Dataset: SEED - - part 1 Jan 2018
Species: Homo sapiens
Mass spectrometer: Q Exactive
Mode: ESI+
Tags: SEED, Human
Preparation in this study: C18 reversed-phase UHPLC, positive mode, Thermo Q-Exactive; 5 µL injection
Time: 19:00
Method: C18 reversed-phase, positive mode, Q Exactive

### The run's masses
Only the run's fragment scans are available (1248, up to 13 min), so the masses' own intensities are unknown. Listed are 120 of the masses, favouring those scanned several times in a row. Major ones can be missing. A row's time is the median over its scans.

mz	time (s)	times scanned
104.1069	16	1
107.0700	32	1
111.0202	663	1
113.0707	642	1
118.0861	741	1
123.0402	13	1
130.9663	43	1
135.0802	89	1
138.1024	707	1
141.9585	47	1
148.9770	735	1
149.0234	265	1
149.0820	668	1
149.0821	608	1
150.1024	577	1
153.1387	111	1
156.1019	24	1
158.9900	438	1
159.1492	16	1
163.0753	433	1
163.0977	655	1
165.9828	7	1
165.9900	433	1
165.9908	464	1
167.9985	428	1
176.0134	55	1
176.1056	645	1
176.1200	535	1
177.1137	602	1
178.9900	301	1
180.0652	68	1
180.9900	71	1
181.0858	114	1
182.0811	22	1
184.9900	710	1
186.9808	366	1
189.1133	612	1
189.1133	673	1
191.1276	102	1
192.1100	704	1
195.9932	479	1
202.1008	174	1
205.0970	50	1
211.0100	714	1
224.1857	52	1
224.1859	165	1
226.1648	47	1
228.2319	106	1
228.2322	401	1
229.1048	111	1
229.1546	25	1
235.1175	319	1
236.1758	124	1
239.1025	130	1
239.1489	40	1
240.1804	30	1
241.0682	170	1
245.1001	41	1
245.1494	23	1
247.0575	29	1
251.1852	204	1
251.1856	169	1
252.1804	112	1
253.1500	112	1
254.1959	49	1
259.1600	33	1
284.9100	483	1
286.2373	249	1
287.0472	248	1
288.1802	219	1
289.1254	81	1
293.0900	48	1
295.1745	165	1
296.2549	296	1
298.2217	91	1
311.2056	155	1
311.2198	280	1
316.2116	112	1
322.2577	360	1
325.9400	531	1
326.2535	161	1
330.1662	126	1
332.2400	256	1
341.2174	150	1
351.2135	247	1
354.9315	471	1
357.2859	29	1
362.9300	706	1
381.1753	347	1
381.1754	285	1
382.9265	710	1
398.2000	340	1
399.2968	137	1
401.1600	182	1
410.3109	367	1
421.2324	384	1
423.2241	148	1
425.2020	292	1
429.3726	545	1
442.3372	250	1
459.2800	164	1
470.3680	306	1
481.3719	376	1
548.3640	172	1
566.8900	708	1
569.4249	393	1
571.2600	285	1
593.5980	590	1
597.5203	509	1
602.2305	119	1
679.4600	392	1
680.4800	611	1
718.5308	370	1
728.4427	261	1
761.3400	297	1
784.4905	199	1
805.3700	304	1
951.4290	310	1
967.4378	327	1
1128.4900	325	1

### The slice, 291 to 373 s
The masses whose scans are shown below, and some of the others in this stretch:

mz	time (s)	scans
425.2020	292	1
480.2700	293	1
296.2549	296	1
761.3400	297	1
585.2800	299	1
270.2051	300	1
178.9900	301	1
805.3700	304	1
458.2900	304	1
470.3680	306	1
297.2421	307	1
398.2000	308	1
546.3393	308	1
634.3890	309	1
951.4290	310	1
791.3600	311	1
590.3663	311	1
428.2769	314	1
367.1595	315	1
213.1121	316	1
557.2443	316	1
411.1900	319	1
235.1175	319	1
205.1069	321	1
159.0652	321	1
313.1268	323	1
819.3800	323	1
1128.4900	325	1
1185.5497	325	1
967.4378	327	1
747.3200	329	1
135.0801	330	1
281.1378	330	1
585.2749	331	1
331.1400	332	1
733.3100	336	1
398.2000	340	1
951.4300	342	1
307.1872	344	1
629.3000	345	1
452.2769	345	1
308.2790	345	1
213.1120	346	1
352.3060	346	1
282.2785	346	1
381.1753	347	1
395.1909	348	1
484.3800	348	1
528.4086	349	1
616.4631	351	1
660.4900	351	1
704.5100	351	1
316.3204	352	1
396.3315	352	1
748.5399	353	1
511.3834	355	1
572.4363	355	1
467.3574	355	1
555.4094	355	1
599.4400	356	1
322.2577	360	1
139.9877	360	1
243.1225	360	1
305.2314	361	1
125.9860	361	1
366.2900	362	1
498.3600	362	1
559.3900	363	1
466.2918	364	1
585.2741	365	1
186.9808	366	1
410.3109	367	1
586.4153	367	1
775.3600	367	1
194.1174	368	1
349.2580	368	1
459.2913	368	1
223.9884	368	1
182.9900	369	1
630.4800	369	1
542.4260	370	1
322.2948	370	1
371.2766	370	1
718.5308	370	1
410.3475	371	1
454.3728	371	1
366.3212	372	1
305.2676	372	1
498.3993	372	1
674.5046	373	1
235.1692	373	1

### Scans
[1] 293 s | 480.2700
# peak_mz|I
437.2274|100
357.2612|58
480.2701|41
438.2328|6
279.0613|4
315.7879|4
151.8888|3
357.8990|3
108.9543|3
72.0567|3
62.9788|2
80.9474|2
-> Tentative formulas, best first: C24H38N3O7+, score 0.11. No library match.

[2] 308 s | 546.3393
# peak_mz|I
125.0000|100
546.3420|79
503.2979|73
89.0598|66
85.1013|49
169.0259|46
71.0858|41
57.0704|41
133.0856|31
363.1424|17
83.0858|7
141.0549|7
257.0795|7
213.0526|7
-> Low-mass fragments fit 141.0549 C7H9O3+, 89.0598 C4H9O2+, 85.1013 C6H13+, 83.0858 C6H11+, 71.0858 C5H11+, 57.0704 C4H9+. Often a marker: 89.0598 (polyethylene glycol unit); isomers are possible. Tentative formulas, best first: C24H53NO10P+, score 0.10. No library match.

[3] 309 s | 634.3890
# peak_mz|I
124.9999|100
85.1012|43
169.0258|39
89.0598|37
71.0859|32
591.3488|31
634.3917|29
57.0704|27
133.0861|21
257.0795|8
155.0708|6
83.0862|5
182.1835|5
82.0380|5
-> Low-mass fragments fit 155.0708 C8H11O3+, 133.0861 C6H13O3+, 89.0598 C4H9O2+, 85.1012 C6H13+, 83.0862 C6H11+, 71.0859 C5H11+, 57.0704 C4H9+. Often a marker: 133.0861 (polyethylene glycol unit), 89.0598 (polyethylene glycol unit); isomers are possible. Formula: undetermined. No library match.

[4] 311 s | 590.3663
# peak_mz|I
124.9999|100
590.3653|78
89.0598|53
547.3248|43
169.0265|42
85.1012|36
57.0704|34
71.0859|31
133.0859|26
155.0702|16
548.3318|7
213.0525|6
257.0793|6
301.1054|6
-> Tentative formulas, best first: C26H57NO11P+, score 0.69; C31H53NNaO8+, score 0.19. The first would be C26H56NO11P as [M+H]+. If C26H57NO11P+: assigned product ions: 547.3248 C24H52O11P+, 301.1054 C10H22O8P+, 257.0793 C8H18O7P+, 213.0525 C6H14O6P+, 169.0265 C4H10O5P+, 155.0702 C8H11O3+, 133.0859 C6H13O3+, 124.9999 C2H6O4P+, 89.0598 C4H9O2+, 85.1012 C6H13+, 71.0859 C5H11+, 57.0704 C4H9+. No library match.

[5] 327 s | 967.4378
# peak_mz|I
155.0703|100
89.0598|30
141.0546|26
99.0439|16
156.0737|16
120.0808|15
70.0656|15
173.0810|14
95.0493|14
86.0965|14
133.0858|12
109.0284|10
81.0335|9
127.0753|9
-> Low-mass fragments fit 120.0808 C8H10N+, 109.0284 C6H5O2+, 95.0493 C6H7O+, 89.0598 C4H9O2+, 86.0965 C5H12N+, 81.0335 C5H5O+, 70.0656 C4H8N+. Often a marker: 120.0808 (phenylalanine immonium), 89.0598 (polyethylene glycol unit); isomers are possible. Formula: undetermined. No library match.

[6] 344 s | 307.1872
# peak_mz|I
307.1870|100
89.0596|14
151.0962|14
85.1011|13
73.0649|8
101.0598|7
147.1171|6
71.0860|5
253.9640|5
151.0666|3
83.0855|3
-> Low-mass fragments fit 101.0598 C5H9O2+, 89.0596 C4H9O2+, 85.1011 C6H13+, 83.0855 C6H11+, 73.0649 C4H9O+, 71.0860 C5H11+. Often a marker: 89.0596 (polyethylene glycol unit); isomers are possible. Tentative formulas, best first: C13H27N2O6+, score 0.25. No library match.

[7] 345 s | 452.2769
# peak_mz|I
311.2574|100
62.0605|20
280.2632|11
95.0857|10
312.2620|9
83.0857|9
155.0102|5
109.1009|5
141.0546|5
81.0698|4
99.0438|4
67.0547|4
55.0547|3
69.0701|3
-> [M+H]+ of LPE 16:1, C21H42NO7P (rule-based lipid annotation). Double-bond position and branching are not determined.
Peak formulas, by exact mass:
- 62.0605 C2H8NO+
- 81.0698 C6H9+
- 83.0857 C6H11+
- 95.0857 C7H11+
- 109.1009 C8H13+
- 141.0546 C7H9O3+
- 155.0102 C3H8O5P+
- 280.2632 C18H34NO+ loss of C3H9O6P
- 311.2574 C19H35O3+ loss of C2H8NO4P

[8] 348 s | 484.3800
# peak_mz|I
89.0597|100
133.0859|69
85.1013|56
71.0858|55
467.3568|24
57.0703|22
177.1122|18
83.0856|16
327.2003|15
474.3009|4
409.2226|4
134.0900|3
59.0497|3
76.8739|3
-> Low-mass fragments fit 89.0597 C4H9O2+, 85.1013 C6H13+, 83.0856 C6H11+, 71.0858 C5H11+, 57.0703 C4H9+. Often a marker: 89.0597 (polyethylene glycol unit); isomers are possible. Formula: undetermined. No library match.

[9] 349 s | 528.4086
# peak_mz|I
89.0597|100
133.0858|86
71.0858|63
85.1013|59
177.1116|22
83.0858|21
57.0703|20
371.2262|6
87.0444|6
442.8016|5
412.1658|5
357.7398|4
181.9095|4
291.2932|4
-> Tentatively CCCCCCCCCCOCCOCCOCCOCCOCCOCCOCCOCCO or a related isomer (C26H54O9, [M+NH4]+). Likely class: Organooxygen compounds.
Peak formulas, by exact mass:
- 57.0703 C4H9+
- 71.0858 C5H11+
- 83.0858 C6H11+
- 85.1013 C6H13+
- 87.0444 C4H7O2+
- 89.0597 C4H9O2+
- 133.0858 C6H13O3+
- 177.1116 C8H17O4+
- 371.2262 C16H35O9+ loss of C10H23N

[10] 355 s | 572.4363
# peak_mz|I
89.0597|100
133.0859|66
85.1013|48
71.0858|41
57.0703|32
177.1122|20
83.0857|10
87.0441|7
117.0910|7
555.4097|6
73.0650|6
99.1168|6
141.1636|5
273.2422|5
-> Tentatively CCCCCCCCCCOCCOCCOCCOCCOCCOCCOCCOCCOCCO or a related isomer (C28H58O10, [M+NH4]+). Likely class: Organooxygen compounds.
Peak formulas, by exact mass:
- 57.0703 C4H9+
- 71.0858 C5H11+
- 73.0650 C4H9O+
- 83.0857 C6H11+
- 85.1013 C6H13+
- 87.0441 C4H7O2+
- 89.0597 C4H9O2+
- 99.1168 C7H15+
- 117.0910 C6H13O2+
- 133.0859 C6H13O3+
- 141.1636 C10H21+
- 177.1122 C8H17O4+
- 273.2422 C16H33O3+
- 555.4097 C28H59O10+ loss of NH3

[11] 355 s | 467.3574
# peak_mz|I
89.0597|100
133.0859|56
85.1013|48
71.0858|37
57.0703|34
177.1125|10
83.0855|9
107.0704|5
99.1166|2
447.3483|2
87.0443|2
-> Tentatively CCCCCCCCCCOCCOCCOCCOCCOCCOCCOCCO or a related isomer (C24H50O8, [M+H]+). Likely class: Organooxygen compounds.
Peak formulas, by exact mass:
- 57.0703 C4H9+
- 71.0858 C5H11+
- 83.0855 C6H11+
- 85.1013 C6H13+
- 89.0597 C4H9O2+
- 107.0704 C4H11O3+
- 133.0859 C6H13O3+
- 177.1125 C8H17O4+

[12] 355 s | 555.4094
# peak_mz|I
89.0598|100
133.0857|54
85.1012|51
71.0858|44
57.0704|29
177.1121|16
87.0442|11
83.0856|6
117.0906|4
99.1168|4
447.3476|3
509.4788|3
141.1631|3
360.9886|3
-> Elutes with scan 10, and the two masses fit one molecule, C28H58O10, as [M+NH4]+ there and [M+H]+ here. Tentatively CCCCCCCCCCOCCOCCOCCOCCOCCOCCOCCOCCOCCO or a related isomer (C28H58O10, [M+H]+). Likely class: Organooxygen compounds.
Peak formulas, by exact mass:
- 57.0704 C4H9+
- 71.0858 C5H11+
- 83.0856 C6H11+
- 85.1012 C6H13+
- 87.0442 C4H7O2+
- 89.0598 C4H9O2+
- 133.0857 C6H13O3+
- 177.1121 C8H17O4+

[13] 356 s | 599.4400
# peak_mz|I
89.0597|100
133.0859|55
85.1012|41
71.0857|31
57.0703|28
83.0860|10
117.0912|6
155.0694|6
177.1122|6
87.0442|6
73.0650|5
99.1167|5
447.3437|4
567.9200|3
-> C30H63O11+; most likely C30H62O11 as [M+H]+. No structure assigned. This scan alone may not settle the call.
Peak formulas, by exact mass:
- 57.0703 C4H9+
- 71.0857 C5H11+
- 73.0650 C4H9O+
- 83.0860 C6H11+
- 85.1012 C6H13+
- 87.0442 C4H7O2+
- 89.0597 C4H9O2+
- 99.1167 C7H15+
- 117.0912 C6H13O2+
- 133.0859 C6H13O3+
- 155.0694 C8H11O3+
- 177.1122 C8H17O4+
Structure candidates for C30H62O11 [M+H]+, most likely first:
- CCCCCCCCCCOCCOCCOCCOCCOCCOCCOCCOCCOCCOCCO (0.37)
- other (0.63)

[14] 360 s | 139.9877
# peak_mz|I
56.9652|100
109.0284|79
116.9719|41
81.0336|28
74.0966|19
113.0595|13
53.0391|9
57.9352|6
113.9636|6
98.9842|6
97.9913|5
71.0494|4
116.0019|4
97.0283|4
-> Reads as inorganic or metal-containing ion. This scan alone may not settle the call.

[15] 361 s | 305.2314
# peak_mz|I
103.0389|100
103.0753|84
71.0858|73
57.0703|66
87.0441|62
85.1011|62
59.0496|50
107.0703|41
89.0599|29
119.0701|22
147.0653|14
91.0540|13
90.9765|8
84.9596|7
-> Best ion formula, uncertain: C16H33O5+.
Peak formulas, by exact mass:
- 57.0703 C4H9+
- 59.0496 C3H7O+
- 71.0858 C5H11+
- 85.1011 C6H13+
- 87.0441 C4H7O2+
- 89.0599 C4H9O2+
- 91.0540 C7H7+
- 103.0389 C4H7O3+
- 103.0753 C5H11O2+
- 107.0703 C4H11O3+ loss of C12H22O2
- 119.0701 C5H11O3+ loss of C11H22O2
- 147.0653 C6H11O4+ loss of C10H22O
Structure candidates for C16H32O5 [M+H]+, most likely first:
- 2-[2-(2-decoxyethoxy)ethoxy]acetic acid, CCCCCCCCCCOCCOCCOCC(=O)O (in silico) (0.15)
- other (0.85)

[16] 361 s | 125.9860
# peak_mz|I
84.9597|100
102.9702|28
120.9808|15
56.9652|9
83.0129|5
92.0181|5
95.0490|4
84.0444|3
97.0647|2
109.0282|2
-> Probably not a sample metabolite as such: calcium adduct ion, CaC3H4NO2+.

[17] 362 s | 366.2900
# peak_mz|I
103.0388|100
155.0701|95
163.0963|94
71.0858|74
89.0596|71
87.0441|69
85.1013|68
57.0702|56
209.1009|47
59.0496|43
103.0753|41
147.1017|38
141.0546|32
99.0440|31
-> Low-mass fragments fit 147.1017 C7H15O3+, 103.0388 C4H7O3+, 89.0596 C4H9O2+, 87.0441 C4H7O2+, 85.1013 C6H13+, 71.0858 C5H11+, 59.0496 C3H7O+, 57.0702 C4H9+. Often a marker: 89.0596 (polyethylene glycol unit); isomers are possible. Formula: undetermined. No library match.

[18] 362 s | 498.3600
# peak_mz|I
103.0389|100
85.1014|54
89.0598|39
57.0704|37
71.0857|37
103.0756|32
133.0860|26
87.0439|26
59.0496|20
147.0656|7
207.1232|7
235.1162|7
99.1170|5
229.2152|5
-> Tentatively CCCCCCCCCCOCCOCCOCCOCCOCCOCCOCC(=O)O or a related isomer (C24H48O9, [M+NH4]+). Likely class: Carboxylic acids and derivatives.
Peak formulas, by exact mass:
- 57.0704 C4H9+
- 59.0496 C3H7O+
- 71.0857 C5H11+
- 85.1014 C6H13+
- 87.0439 C4H7O2+
- 89.0598 C4H9O2+
- 99.1170 C7H15+
- 103.0389 C4H7O3+
- 103.0756 C5H11O2+
- 133.0860 C6H13O3+
- 147.0656 C6H11O4+
- 207.1232 C9H19O5+
- 229.2152 C14H29O2+

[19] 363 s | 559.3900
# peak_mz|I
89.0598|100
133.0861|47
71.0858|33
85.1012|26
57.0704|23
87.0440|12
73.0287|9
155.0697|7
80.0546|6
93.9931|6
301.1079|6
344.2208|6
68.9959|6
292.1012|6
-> Low-mass fragments fit 133.0861 C6H13O3+, 89.0598 C4H9O2+, 87.0440 C4H7O2+, 85.1012 C6H13+, 73.0287 C3H5O2+, 71.0858 C5H11+, 57.0704 C4H9+. Often a marker: 133.0861 (polyethylene glycol unit), 89.0598 (polyethylene glycol unit); isomers are possible. Formula: undetermined. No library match.

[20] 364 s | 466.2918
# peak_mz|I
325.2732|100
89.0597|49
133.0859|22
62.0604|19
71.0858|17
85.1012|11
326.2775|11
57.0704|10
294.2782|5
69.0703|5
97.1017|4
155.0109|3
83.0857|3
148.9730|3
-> Level 3: LPE 17:1 | C22H44NO7P | [M+H]+.
Peak formulas, by exact mass:
- 57.0704 C4H9+
- 62.0604 C2H8NO+
- 69.0703 C5H9+
- 71.0858 C5H11+
- 85.1012 C6H13+
- 89.0597 C4H9O2+
- 133.0859 C6H13O3+
- 294.2782 C19H36NO+ loss of C3H9O6P
- 325.2732 C20H37O3+ loss of C2H8NO4P

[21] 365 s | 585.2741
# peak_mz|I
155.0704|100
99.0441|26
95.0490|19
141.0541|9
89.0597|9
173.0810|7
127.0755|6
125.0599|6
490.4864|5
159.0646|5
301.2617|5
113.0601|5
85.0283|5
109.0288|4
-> C25H45O15+; most likely C25H44O15 as [M+H]+. No structure assigned.
Peak formulas, by exact mass:
- 85.0283 C4H5O2+
- 89.0597 C4H9O2+
- 95.0490 C6H7O+
- 99.0441 C5H7O2+
- 109.0288 C6H5O2+
- 113.0601 C6H9O2+
- 125.0599 C7H9O2+
- 127.0755 C7H11O2+
- 141.0541 C7H9O3+
- 155.0704 C8H11O3+
- 159.0646 C7H11O4+
- 173.0810 C8H13O4+

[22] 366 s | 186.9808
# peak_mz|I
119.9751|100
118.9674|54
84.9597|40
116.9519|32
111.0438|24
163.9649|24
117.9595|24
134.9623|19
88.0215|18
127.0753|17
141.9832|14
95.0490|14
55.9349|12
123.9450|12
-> Reads as inorganic or metal-containing ion.

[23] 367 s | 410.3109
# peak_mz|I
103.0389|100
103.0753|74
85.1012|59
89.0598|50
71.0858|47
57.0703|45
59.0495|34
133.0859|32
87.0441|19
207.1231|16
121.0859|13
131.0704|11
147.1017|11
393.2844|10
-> Tentatively 2-[2-[2-[2-(2-decoxyethoxy)ethoxy]ethoxy]ethoxy]acetic acid, CCCCCCCCCCOCCOCCOCCOCCOCC(=O)O or a related isomer (C20H40O7, [M+NH4]+). Likely class: Carboxylic acids and derivatives.
Peak formulas, by exact mass:
- 57.0703 C4H9+
- 59.0495 C3H7O+
- 71.0858 C5H11+
- 85.1012 C6H13+
- 87.0441 C4H7O2+
- 89.0598 C4H9O2+
- 103.0389 C4H7O3+
- 103.0753 C5H11O2+
- 121.0859 C5H13O3+
- 131.0704 C6H11O3+
- 133.0859 C6H13O3+
- 147.1017 C7H15O3+
- 207.1231 C9H19O5+
- 393.2844 C20H41O7+ loss of NH3

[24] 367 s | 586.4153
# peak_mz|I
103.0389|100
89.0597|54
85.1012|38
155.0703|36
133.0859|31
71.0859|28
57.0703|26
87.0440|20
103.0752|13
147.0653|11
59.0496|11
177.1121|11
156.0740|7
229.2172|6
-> Tentatively CCCCCCCCCCOCCOCCOCCOCCOCCOCCOCCOCCOCC(=O)O or a related isomer (C28H56O11, [M+NH4]+). Likely class: Carboxylic acids and derivatives.
Peak formulas, by exact mass:
- 57.0703 C4H9+
- 59.0496 C3H7O+
- 71.0859 C5H11+
- 85.1012 C6H13+
- 87.0440 C4H7O2+
- 89.0597 C4H9O2+
- 103.0389 C4H7O3+
- 103.0752 C5H11O2+
- 133.0859 C6H13O3+
- 147.0653 C6H11O4+
- 155.0703 C8H11O3+
- 177.1121 C8H17O4+
- 229.2172 C14H29O2+

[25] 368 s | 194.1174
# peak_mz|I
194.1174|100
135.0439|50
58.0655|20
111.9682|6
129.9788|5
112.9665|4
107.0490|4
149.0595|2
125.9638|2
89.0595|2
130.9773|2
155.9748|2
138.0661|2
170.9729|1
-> C11H16NO2+; most likely C11H15NO2 as [M+H]+. No structure assigned. This scan alone may not settle the call.
Peak formulas, by exact mass:
- 58.0655 C3H8N+ loss of C8H8O2
- 107.0490 C7H7O+ loss of C4H9NO
- 135.0439 C8H7O2+ loss of C3H9N
- 149.0595 C9H9O2+ loss of C2H7N
- 194.1174 C11H16NO2+ (precursor)
Structure candidates for C11H15NO2 [M+H]+, most likely first:
- Butyl 4-aminobenzoate, CCCCOC(=O)c1ccc(N)cc1 (0.29)
- pentyl pyridine-4-carboxylate, CCCCCOC(=O)c1ccncc1 (0.04)
- other (0.67)

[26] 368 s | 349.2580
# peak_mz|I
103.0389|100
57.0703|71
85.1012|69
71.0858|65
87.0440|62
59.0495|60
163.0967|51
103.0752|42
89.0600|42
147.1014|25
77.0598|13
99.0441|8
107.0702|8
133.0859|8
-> Probably not a sample metabolite as such: magnesium adduct ion, MgC18H35N3O2+.

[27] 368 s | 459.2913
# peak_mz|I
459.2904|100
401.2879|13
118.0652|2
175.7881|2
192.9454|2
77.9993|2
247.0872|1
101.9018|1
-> Best ion formula, uncertain: C22H44NaO8+. This scan alone may not settle the call.

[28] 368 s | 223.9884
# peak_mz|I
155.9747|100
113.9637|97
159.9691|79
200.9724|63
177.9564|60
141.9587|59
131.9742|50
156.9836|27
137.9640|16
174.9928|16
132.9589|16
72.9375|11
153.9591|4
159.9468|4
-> Reads as inorganic or metal-containing ion.

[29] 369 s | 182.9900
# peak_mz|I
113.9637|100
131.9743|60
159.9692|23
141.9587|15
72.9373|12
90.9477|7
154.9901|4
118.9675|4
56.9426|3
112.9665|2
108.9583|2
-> Reads as inorganic or metal-containing ion.

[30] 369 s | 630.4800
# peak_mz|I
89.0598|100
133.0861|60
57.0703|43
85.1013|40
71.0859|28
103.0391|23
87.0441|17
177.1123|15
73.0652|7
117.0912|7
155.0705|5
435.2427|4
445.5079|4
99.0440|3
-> Tentatively CCCCCCCCCCCOCCOCCOCCOCCOCCOCCOCCOCCOCCOCCO or a related isomer (C31H64O11, [M+NH4]+). Likely class: Organooxygen compounds.
Peak formulas, by exact mass:
- 57.0703 C4H9+
- 71.0859 C5H11+
- 73.0652 C4H9O+
- 85.1013 C6H13+
- 87.0441 C4H7O2+
- 89.0598 C4H9O2+
- 103.0391 C4H7O3+
- 117.0912 C6H13O2+
- 133.0861 C6H13O3+
- 155.0705 C8H11O3+
- 177.1123 C8H17O4+

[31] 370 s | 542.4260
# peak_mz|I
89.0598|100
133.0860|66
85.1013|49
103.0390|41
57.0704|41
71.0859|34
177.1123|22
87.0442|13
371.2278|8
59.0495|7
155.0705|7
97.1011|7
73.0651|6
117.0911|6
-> Tentatively CCCCCCCCCCCOCCOCCOCCOCCOCCOCCOCCOCCO or a related isomer (C27H56O9, [M+NH4]+). Likely class: Organooxygen compounds.
Peak formulas, by exact mass:
- 57.0704 C4H9+
- 59.0495 C3H7O+
- 71.0859 C5H11+
- 73.0651 C4H9O+
- 85.1013 C6H13+
- 87.0442 C4H7O2+
- 89.0598 C4H9O2+
- 97.1011 C7H13+
- 103.0390 C4H7O3+
- 117.0911 C6H13O2+
- 133.0860 C6H13O3+
- 155.0705 C8H11O3+
- 177.1123 C8H17O4+
- 371.2278 C16H35O9+ loss of C11H25N

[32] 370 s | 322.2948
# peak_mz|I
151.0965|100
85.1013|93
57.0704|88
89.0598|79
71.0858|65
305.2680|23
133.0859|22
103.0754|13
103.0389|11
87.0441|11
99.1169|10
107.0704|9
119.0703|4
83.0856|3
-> Likely 2-[2-(2-undecoxyethoxy)ethoxy]ethanol, CCCCCCCCCCCOCCOCCOCCO or a close isomer (C17H36O4, [M+NH4]+). Likely class: Organooxygen compounds.
Peak formulas, by exact mass:
- 57.0704 C4H9+
- 71.0858 C5H11+
- 85.1013 C6H13+
- 87.0441 C4H7O2+
- 99.1169 C7H15+
- 103.0389 C4H7O3+
- 103.0754 C5H11O2+
- 107.0704 C4H11O3+
- 119.0703 C5H11O3+
- 151.0965 C6H15O4+ loss of C11H25N
- 305.2680 C17H37O4+ loss of NH3

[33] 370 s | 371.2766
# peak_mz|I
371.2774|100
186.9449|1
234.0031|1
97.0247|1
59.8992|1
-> The ion is C19H40NaO5+. Another ion of the same compound would help confirm this.

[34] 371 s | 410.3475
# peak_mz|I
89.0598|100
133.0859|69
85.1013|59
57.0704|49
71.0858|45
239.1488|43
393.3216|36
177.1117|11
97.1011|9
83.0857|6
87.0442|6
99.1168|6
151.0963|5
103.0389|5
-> Tentatively 2-[2-[2-[2-(2-undecoxyethoxy)ethoxy]ethoxy]ethoxy]ethanol, CCCCCCCCCCCOCCOCCOCCOCCOCCO or a related isomer (C21H44O6, [M+NH4]+). Likely class: Organooxygen compounds.
Peak formulas, by exact mass:
- 57.0704 C4H9+
- 71.0858 C5H11+
- 83.0857 C6H11+
- 85.1013 C6H13+
- 87.0442 C4H7O2+
- 97.1011 C7H13+
- 99.1168 C7H15+
- 103.0389 C4H7O3+
- 151.0963 C6H15O4+
- 239.1488 C10H23O6+ loss of C11H25N
- 393.3216 C21H45O6+ loss of NH3

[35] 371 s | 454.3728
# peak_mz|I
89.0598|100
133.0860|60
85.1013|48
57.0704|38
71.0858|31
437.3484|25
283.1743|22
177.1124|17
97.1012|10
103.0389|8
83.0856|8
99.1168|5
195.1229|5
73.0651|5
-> Tentatively CCCCCCCCCCCOCCOCCOCCOCCOCCOCCO or a related isomer (C23H48O7, [M+NH4]+). Likely class: Organooxygen compounds.
Peak formulas, by exact mass:
- 57.0704 C4H9+
- 71.0858 C5H11+
- 73.0651 C4H9O+
- 83.0856 C6H11+
- 85.1013 C6H13+
- 89.0598 C4H9O2+
- 97.1012 C7H13+
- 99.1168 C7H15+
- 103.0389 C4H7O3+
- 133.0860 C6H13O3+
- 177.1124 C8H17O4+
- 195.1229 C8H19O5+
- 283.1743 C12H27O7+ loss of C11H25N
- 437.3484 C23H49O7+ loss of NH3

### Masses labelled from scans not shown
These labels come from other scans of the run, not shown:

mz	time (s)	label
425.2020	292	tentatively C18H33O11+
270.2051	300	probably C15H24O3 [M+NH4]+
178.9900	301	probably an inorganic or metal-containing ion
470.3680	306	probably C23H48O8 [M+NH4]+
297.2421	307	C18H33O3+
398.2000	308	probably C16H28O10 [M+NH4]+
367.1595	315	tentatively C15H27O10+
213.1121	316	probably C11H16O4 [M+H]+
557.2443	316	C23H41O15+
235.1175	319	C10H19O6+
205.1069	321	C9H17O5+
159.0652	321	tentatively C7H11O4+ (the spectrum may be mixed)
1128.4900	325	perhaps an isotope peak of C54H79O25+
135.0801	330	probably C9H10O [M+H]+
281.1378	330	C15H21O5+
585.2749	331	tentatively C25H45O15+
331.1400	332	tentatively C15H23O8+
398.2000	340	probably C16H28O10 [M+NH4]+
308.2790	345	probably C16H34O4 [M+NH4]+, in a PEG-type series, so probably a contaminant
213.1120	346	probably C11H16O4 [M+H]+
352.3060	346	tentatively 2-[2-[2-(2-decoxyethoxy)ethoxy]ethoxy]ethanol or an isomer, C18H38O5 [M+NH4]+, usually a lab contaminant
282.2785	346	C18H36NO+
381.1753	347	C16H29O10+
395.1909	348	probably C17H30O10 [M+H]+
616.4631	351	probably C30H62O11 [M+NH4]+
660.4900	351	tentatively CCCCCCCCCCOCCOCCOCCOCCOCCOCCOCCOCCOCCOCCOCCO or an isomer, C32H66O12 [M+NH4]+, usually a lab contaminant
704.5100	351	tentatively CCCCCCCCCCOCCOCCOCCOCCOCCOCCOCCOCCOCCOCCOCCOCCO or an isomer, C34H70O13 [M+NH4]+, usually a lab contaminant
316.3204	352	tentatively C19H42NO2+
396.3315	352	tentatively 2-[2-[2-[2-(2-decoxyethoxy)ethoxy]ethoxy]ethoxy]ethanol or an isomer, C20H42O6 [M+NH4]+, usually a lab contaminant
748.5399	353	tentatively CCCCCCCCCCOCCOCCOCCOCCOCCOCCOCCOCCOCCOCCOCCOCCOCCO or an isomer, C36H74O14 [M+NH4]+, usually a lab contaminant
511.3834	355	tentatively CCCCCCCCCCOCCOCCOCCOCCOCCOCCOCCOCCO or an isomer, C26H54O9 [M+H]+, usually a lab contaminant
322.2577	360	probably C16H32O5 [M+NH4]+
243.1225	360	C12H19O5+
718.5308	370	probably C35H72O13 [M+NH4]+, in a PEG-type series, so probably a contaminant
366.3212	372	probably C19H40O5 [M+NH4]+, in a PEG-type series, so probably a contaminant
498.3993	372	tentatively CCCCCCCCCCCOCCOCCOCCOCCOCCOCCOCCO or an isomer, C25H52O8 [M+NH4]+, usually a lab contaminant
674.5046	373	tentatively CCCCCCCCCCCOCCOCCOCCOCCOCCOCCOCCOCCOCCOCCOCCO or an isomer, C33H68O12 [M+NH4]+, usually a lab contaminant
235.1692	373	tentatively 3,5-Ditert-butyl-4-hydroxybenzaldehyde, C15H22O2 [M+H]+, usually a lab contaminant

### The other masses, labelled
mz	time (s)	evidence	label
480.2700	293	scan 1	unlabelled
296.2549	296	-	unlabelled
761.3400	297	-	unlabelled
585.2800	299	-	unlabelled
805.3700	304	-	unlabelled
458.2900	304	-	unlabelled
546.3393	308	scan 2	unlabelled
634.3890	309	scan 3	unlabelled
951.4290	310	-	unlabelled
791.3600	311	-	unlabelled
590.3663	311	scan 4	unlabelled
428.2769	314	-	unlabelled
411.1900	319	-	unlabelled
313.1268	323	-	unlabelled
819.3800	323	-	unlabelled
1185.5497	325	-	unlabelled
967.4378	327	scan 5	unlabelled
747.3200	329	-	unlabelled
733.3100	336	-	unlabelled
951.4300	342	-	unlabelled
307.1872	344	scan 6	unlabelled
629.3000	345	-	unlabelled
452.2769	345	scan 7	LPE 16:1, C21H42NO7P [M+H]+
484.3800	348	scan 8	unlabelled
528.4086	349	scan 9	tentatively CCCCCCCCCCOCCOCCOCCOCCOCCOCCOCCOCCO or an isomer, C26H54O9 [M+NH4]+, usually a lab contaminant
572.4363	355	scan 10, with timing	probably [M+NH4]+ of the molecule that gives 555.4094 (tentatively CCCCCCCCCCOCCOCCOCCOCCOCCOCCOCCOCCOCCO or an isomer), usually a lab contaminant
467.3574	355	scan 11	tentatively CCCCCCCCCCOCCOCCOCCOCCOCCOCCOCCO or an isomer, C24H50O8 [M+H]+, usually a lab contaminant
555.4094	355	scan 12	tentatively CCCCCCCCCCOCCOCCOCCOCCOCCOCCOCCOCCOCCO or an isomer, C28H58O10 [M+H]+, usually a lab contaminant
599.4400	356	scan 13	probably C30H62O11 [M+H]+
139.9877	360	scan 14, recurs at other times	probably an inorganic or metal-containing ion (perhaps background, or a peak's tail)
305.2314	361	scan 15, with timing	probably [M+H]+ of the molecule that gives 322.2577 (C16H32O5)
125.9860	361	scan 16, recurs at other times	probably a calcium adduct ion (perhaps background, or a peak's tail)
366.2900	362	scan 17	unlabelled
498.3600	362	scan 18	tentatively CCCCCCCCCCOCCOCCOCCOCCOCCOCCOCC(=O)O or an isomer, C24H48O9 [M+NH4]+, usually a lab contaminant
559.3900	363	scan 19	unlabelled
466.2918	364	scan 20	LPE 17:1, C22H44NO7P [M+H]+
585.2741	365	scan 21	probably C25H44O15 [M+H]+
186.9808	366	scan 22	probably an inorganic or metal-containing ion
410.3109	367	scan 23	tentatively 2-[2-[2-[2-(2-decoxyethoxy)ethoxy]ethoxy]ethoxy]acetic acid or an isomer, C20H40O7 [M+NH4]+, usually a lab contaminant
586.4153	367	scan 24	tentatively CCCCCCCCCCOCCOCCOCCOCCOCCOCCOCCOCCOCC(=O)O or an isomer, C28H56O11 [M+NH4]+, usually a lab contaminant
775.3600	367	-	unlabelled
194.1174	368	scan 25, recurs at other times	probably C11H15NO2 [M+H]+ (perhaps background, or a peak's tail)
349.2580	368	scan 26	probably a magnesium adduct ion
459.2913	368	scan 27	tentatively C22H44NaO8+
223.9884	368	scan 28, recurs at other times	probably an inorganic or metal-containing ion (perhaps background, or a peak's tail)
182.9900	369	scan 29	probably an inorganic or metal-containing ion
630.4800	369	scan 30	tentatively CCCCCCCCCCCOCCOCCOCCOCCOCCOCCOCCOCCOCCOCCO or an isomer, C31H64O11 [M+NH4]+, usually a lab contaminant
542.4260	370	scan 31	tentatively CCCCCCCCCCCOCCOCCOCCOCCOCCOCCOCCOCCO or an isomer, C27H56O9 [M+NH4]+, usually a lab contaminant
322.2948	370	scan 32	likely 2-[2-(2-undecoxyethoxy)ethoxy]ethanol or an isomer, C17H36O4 [M+NH4]+, usually a lab contaminant
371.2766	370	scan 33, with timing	probably [M+Na]+ of the molecule that gives 366.3212 (C19H40O5), in a PEG-type series, so probably a contaminant
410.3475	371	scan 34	tentatively 2-[2-[2-[2-(2-undecoxyethoxy)ethoxy]ethoxy]ethoxy]ethanol or an isomer, C21H44O6 [M+NH4]+, usually a lab contaminant
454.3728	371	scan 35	tentatively CCCCCCCCCCCOCCOCCOCCOCCOCCOCCO or an isomer, C23H48O7 [M+NH4]+, usually a lab contaminant
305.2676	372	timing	probably [M+H]+ of the molecule that gives 322.2948 (likely 2-[2-(2-undecoxyethoxy)ethoxy]ethanol or an isomer), usually a lab contaminant

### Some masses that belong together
- At 355 s, 2 masses probably come from one molecule, tentatively CCCCCCCCCCOCCOCCOCCOCCOCCOCCOCCOCCOCCO or an isomer (C28H58O10), usually a lab contaminant: 555.4094 [M+H]+ and 572.4363 [M+NH4]+.
- At 360 s, 2 masses probably come from one molecule, C16H32O5: 322.2577 [M+NH4]+ and 305.2314 [M+H]+.
- At 370 s, 2 masses probably come from one molecule, likely 2-[2-(2-undecoxyethoxy)ethoxy]ethanol or an isomer (C17H36O4), usually a lab contaminant: 322.2948 [M+NH4]+ and 305.2676 [M+H]+.
- At 372 s, 2 masses probably come from one molecule, C19H40O5, in a PEG-type series, so probably a contaminant: 366.3212 [M+NH4]+ and 371.2766 [M+Na]+.